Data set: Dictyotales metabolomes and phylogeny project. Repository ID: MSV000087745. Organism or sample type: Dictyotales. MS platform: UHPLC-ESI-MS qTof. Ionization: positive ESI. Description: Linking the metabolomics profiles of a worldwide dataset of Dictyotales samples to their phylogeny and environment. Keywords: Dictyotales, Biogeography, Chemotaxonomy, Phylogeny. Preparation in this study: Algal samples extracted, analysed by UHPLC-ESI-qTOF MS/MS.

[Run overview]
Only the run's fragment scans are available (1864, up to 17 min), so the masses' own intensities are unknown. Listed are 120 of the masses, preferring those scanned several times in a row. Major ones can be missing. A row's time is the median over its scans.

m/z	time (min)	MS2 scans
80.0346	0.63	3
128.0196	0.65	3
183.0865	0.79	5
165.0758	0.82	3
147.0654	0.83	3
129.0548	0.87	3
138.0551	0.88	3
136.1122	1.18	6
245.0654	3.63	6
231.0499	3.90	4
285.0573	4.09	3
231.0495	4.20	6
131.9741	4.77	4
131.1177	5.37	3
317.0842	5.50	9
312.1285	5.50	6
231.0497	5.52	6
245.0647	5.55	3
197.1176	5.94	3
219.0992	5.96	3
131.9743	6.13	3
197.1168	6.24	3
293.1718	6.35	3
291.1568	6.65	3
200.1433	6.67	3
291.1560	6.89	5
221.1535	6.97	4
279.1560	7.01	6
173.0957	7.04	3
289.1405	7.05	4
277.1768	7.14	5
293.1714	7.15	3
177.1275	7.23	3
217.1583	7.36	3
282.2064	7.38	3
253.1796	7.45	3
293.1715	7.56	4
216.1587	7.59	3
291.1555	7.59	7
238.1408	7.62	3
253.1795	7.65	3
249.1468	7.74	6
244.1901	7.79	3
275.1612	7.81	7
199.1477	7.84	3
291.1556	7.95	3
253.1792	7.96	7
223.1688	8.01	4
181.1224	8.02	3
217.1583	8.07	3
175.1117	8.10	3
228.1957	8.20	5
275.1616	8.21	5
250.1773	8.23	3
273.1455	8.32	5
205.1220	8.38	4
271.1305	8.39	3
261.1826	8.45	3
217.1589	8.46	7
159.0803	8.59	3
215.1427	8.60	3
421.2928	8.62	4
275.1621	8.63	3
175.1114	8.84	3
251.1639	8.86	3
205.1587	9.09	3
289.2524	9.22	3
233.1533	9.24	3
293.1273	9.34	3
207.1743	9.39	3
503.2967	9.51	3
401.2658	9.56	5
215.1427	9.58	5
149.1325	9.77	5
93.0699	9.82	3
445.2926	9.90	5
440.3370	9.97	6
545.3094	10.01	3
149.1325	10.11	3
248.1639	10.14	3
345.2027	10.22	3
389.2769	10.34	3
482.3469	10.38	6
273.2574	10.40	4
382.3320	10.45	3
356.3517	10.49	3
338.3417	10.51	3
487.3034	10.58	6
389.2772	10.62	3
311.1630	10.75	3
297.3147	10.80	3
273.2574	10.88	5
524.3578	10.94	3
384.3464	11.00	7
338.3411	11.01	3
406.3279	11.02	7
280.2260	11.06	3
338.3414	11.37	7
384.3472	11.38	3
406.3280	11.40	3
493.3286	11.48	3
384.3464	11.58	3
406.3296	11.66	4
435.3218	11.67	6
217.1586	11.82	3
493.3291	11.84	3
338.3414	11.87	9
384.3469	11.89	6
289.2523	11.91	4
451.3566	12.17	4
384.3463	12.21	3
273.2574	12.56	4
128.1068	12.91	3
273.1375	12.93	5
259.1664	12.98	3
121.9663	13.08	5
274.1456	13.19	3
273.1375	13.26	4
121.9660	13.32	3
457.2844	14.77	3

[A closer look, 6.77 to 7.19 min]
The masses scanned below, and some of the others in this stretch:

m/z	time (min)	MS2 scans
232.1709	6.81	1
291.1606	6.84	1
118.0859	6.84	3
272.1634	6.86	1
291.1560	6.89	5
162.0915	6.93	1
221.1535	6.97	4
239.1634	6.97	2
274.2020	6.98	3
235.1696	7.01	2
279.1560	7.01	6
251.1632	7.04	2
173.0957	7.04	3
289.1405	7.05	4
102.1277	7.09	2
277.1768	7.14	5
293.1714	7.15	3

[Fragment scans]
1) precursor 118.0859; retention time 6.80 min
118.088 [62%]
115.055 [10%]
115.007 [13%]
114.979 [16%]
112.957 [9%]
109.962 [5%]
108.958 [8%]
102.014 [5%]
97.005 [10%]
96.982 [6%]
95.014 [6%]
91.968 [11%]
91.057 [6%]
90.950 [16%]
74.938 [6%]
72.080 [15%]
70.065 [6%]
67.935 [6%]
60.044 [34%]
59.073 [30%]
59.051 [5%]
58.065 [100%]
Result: Losses from the precursor: CH2O2 to 72.080, C2H4O2 to 58.065. Small ions: 70.065 C4H8N+, 60.044 C2H6NO+, 58.065 C3H8N+. No formula scored well. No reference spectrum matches.

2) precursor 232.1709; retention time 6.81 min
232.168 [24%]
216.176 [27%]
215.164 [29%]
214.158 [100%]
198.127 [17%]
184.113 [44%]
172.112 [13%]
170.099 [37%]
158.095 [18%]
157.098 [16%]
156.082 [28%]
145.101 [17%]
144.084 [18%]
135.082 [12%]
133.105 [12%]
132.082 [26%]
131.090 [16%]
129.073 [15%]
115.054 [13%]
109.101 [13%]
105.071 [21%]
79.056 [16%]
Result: Small ions: 172.112 C12H14N+, 145.101 C11H13+, 115.054 C9H7+, 109.101 C8H13+. No formula scored well. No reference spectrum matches.

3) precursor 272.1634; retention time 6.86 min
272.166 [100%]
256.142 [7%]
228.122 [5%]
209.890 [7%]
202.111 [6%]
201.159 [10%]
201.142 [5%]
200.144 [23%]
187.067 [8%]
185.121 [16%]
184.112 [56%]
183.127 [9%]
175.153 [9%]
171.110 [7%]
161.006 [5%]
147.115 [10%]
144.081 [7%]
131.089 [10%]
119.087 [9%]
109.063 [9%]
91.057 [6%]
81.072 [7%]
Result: Small ions: 144.081 C10H10N+. No formula scored well. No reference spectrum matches.

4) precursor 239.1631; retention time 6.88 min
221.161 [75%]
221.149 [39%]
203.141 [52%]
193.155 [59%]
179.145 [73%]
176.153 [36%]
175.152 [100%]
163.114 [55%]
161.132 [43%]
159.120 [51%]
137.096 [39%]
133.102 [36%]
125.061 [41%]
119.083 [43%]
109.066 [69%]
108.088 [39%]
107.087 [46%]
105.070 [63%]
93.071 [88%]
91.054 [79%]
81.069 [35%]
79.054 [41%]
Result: Composition C14H23O3+; not identified further. Much of the strong signal is not assigned to this ion.

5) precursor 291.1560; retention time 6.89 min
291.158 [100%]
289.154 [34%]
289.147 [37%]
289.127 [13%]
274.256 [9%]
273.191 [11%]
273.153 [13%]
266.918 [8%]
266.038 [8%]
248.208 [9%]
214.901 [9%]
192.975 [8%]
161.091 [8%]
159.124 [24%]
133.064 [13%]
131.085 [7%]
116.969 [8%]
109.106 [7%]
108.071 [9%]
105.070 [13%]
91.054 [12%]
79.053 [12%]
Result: Small ions: 159.124 C6H15N4O+, 105.070 C8H9+, 91.054 C7H7+. Commonly read as 91.054 (benzyl or tropylium), though other structures fit. No formula scored well. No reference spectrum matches.

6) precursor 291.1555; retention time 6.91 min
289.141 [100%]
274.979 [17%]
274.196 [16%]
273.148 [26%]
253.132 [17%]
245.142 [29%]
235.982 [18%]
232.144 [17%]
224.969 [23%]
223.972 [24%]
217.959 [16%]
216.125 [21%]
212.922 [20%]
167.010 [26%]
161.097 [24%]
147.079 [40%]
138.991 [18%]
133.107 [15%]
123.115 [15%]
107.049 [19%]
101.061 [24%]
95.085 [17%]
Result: Losses from the precursor: C2H5NO2 to 216.125. Small ions: 107.049 C7H7O+, 95.085 C7H11+. No formula scored well. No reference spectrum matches.

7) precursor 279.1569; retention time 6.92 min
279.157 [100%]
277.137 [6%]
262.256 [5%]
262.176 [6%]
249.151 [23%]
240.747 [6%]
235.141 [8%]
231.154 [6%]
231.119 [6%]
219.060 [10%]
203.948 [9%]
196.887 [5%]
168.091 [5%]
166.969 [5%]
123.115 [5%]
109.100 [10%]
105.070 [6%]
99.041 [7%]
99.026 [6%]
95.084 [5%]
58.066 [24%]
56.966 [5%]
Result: Losses from the precursor: CH4S to 231.154. Small ions: 58.066 C3H8N+. No formula scored well. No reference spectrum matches.

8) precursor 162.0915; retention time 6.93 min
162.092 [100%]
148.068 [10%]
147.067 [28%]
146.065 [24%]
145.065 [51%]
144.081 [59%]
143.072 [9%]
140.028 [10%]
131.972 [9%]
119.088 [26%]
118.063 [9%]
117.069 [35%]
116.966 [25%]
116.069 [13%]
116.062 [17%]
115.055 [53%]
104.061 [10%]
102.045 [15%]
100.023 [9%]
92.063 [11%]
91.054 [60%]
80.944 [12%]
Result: Losses from the precursor: NH3 to 145.065, H2O to 144.081, CH3NO to 117.069. Small ions: 144.081 C10H10N+, 117.069 C9H9+, 91.054 C7H7+. Commonly read as 91.054 (benzyl or tropylium), though other structures fit. No formula scored well. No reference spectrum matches.

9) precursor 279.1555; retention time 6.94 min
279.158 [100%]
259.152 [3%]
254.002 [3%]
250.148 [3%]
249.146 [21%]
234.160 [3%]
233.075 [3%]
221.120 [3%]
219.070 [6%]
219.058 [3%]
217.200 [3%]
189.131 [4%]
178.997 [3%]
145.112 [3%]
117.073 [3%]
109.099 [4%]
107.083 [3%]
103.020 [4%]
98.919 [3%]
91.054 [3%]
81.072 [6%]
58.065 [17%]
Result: Losses from the precursor: CH2O to 249.146. Small ions: 58.065 C3H8N+. No formula scored well. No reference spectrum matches.

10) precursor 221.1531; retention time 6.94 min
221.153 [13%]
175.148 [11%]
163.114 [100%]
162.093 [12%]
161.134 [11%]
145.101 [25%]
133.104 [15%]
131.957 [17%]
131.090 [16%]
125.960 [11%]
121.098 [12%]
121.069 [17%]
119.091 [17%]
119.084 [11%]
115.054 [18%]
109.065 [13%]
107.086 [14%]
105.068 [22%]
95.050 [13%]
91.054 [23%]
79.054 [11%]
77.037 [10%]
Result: Composition C14H21O2+; not identified further. Much of the strong signal is not assigned to this ion.

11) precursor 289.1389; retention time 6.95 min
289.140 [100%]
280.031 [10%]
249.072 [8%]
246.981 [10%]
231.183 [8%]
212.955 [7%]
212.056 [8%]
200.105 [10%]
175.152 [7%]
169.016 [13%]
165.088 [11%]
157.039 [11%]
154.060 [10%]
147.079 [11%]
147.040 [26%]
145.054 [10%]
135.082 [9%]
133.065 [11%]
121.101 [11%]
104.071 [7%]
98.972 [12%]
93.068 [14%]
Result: Small ions: 121.101 C9H13+, 104.071 C4H10NO2+. No formula scored well. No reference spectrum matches.

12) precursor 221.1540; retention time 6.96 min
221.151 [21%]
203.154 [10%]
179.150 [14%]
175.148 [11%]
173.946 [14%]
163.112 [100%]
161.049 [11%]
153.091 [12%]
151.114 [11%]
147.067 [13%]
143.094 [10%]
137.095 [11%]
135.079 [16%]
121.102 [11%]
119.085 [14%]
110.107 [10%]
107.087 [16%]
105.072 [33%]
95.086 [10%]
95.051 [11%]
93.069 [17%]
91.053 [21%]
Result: Composition C14H21O2+; not identified further. This scan alone may not settle the call. Confidence 0.93.
Annotated peaks: m/z 93.069 C7H9+; m/z 95.086 C7H11+; m/z 119.085 C9H11+; m/z 121.102 C9H13+; m/z 137.095 C9H13O+ loss of C5H8O; m/z 153.091 C9H13O2+ loss of C5H8; m/z 163.112 C11H15O+ loss of C3H6O; m/z 175.148 C13H19+ loss of CH2O2

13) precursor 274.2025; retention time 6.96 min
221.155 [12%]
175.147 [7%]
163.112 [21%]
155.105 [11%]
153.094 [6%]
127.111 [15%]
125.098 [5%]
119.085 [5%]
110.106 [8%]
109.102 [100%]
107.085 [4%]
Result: Tentative composition C14H28NO4+. Confidence 0.63.
Annotated peaks: m/z 107.085 C8H11+; m/z 109.102 C8H13+; m/z 119.085 C9H11+; m/z 127.111 C8H15O+; m/z 163.112 C11H15O+; m/z 175.147 C13H19+

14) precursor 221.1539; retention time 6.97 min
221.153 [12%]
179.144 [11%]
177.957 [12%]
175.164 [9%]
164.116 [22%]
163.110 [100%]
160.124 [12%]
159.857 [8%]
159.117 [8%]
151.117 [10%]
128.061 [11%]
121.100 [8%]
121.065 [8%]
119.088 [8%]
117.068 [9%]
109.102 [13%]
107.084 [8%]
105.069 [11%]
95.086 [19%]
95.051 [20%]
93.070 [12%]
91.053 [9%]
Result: Composition C14H21O2+; not identified further. This scan alone may not settle the call. Much of the strong signal is not assigned to this ion.

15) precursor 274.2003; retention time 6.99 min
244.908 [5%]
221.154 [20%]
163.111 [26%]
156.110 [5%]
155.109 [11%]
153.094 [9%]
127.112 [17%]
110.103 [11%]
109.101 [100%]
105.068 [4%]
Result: Tentative composition C14H28NO4+. This spectrum alone may not be enough to confirm it. Confidence 0.70.
Annotated peaks: m/z 109.101 C8H13+; m/z 127.112 C8H15O+; m/z 163.111 C11H15O+; m/z 221.154 C14H21O2+ loss of 2 H2O + NH3

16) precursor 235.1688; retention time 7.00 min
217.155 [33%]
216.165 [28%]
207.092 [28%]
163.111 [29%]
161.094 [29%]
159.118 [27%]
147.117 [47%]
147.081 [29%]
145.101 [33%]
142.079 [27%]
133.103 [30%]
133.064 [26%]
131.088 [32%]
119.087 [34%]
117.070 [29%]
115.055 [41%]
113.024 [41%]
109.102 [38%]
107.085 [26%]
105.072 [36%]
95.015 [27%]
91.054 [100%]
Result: Composition C15H23O2+; not identified further.

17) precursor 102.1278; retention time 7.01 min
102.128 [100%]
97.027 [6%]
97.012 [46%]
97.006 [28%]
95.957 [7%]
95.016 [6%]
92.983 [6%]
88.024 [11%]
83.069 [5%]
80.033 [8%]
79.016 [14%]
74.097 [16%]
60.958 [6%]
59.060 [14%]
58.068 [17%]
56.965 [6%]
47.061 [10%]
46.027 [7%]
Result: Composition C6H16N+; not identified further. This scan alone may not settle the call. Much of the strong signal is not assigned to this ion.

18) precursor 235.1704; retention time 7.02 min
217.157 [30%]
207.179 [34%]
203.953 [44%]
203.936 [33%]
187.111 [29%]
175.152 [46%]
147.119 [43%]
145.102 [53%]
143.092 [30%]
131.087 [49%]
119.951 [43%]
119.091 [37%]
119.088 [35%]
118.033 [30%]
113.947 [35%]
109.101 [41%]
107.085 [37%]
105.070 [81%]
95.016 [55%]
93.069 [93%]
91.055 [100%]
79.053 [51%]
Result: Small ions: 145.102 C11H13+, 109.101 C8H13+, 107.085 C8H11+, 105.070 C8H9+, 91.055 C7H7+. Commonly read as 91.055 (benzyl or tropylium), though other structures fit. No formula scored well. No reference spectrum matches.

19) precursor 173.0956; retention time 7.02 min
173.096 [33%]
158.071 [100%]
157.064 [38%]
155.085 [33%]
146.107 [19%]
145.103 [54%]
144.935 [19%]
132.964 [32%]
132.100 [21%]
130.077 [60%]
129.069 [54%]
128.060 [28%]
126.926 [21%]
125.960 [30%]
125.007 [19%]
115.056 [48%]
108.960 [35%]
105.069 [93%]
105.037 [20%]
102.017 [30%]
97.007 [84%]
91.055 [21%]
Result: Tentative composition C12H13O+. Much of the strong signal is not assigned to this ion.

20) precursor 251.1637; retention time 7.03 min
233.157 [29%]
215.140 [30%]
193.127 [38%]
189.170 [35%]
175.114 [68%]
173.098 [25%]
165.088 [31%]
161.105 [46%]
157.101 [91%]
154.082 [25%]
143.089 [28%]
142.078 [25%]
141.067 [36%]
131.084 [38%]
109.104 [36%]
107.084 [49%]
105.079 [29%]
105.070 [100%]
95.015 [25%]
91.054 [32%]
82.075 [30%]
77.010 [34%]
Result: Composition C15H23O3+; not identified further. Much of the strong signal is not assigned to this ion.

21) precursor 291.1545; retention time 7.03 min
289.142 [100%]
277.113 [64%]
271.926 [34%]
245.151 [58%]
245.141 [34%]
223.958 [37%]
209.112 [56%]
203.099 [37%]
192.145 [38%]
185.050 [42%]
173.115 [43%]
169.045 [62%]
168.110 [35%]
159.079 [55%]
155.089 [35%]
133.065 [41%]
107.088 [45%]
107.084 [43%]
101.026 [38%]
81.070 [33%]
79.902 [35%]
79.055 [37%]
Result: Small ions: 81.070 C6H9+. No formula scored well. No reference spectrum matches.

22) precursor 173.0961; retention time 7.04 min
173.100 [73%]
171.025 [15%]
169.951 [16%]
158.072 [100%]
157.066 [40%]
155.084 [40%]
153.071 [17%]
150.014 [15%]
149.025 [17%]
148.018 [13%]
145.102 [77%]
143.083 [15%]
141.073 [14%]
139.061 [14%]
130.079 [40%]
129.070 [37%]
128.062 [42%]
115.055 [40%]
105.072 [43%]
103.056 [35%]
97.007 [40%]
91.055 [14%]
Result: Losses from the precursor: CO to 145.102. Small ions: 129.070 C10H9+. No formula scored well. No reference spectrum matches.

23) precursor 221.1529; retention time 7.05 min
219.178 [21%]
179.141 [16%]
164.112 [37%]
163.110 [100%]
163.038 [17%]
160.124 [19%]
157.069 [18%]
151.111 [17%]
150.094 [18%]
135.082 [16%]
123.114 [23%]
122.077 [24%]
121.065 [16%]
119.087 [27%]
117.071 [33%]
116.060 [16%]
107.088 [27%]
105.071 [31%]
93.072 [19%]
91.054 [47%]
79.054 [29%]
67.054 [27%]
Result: Tentative composition C14H21O2+.

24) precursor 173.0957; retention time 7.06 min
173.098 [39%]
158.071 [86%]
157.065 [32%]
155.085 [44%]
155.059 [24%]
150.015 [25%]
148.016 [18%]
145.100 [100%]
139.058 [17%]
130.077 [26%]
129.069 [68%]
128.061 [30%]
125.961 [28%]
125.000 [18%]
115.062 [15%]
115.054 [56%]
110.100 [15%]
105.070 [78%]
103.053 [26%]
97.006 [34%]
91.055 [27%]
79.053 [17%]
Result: Tentative composition C12H13O+.

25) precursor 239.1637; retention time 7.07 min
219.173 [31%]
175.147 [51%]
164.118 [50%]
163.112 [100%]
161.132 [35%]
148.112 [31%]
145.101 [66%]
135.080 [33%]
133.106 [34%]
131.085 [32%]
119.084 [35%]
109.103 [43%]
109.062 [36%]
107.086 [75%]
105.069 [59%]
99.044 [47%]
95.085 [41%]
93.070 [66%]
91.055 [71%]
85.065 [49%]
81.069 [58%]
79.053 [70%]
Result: Composition C14H23O3+; not identified further. Confidence 0.99.
Annotated peaks: m/z 79.053 C6H7+; m/z 81.069 C6H9+; m/z 85.065 C5H9O+; m/z 91.055 C7H7+; m/z 93.070 C7H9+; m/z 95.085 C7H11+; m/z 99.044 C5H7O2+; m/z 105.069 C8H9+; m/z 107.086 C8H11+; m/z 131.085 C10H11+; m/z 135.080 C9H11O+; m/z 145.101 C11H13+; m/z 161.132 C12H17+ loss of C2H6O3; m/z 163.112 C11H15O+ loss of C3H8O2; m/z 175.147 C13H19+ loss of CH2O2 + H2O

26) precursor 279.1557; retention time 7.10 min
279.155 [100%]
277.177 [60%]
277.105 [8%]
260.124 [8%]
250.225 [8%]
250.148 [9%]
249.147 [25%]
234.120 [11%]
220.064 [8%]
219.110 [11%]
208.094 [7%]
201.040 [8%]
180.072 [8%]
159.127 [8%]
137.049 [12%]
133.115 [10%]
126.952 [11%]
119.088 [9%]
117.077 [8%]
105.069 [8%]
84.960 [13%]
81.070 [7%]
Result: Small ions: 81.070 C6H9+. No formula scored well. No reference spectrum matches.

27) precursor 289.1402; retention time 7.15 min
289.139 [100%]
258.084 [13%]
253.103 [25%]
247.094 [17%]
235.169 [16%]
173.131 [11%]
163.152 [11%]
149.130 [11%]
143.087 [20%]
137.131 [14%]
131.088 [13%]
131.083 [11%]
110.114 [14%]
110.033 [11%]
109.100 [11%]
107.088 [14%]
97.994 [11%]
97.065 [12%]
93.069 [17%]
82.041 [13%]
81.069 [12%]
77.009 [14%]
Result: Tentative composition C15H22NaO4+.

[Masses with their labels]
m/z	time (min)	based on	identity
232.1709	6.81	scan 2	unassigned
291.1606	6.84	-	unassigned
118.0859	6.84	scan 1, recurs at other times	unassigned (perhaps background, or a peak's tail)
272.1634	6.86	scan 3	unassigned
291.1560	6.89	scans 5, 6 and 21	unassigned
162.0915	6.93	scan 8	unassigned
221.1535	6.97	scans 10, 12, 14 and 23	probably C14H21O2+ (the spectrum may be mixed)
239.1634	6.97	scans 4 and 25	probably C14H23O3+ (the spectrum may be mixed)
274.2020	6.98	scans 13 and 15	tentatively C14H28NO4+
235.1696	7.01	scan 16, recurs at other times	probably C15H23O2+ (perhaps background, or a peak's tail)
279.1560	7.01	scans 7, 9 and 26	unassigned
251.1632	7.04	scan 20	probably C15H23O3+ (the spectrum may be mixed)
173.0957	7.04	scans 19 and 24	tentatively C12H13O+ (the spectrum may be mixed)
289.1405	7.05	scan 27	tentatively C15H22NaO4+
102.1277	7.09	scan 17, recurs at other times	probably C6H16N+ (the spectrum may be mixed) (perhaps background, or a peak's tail)
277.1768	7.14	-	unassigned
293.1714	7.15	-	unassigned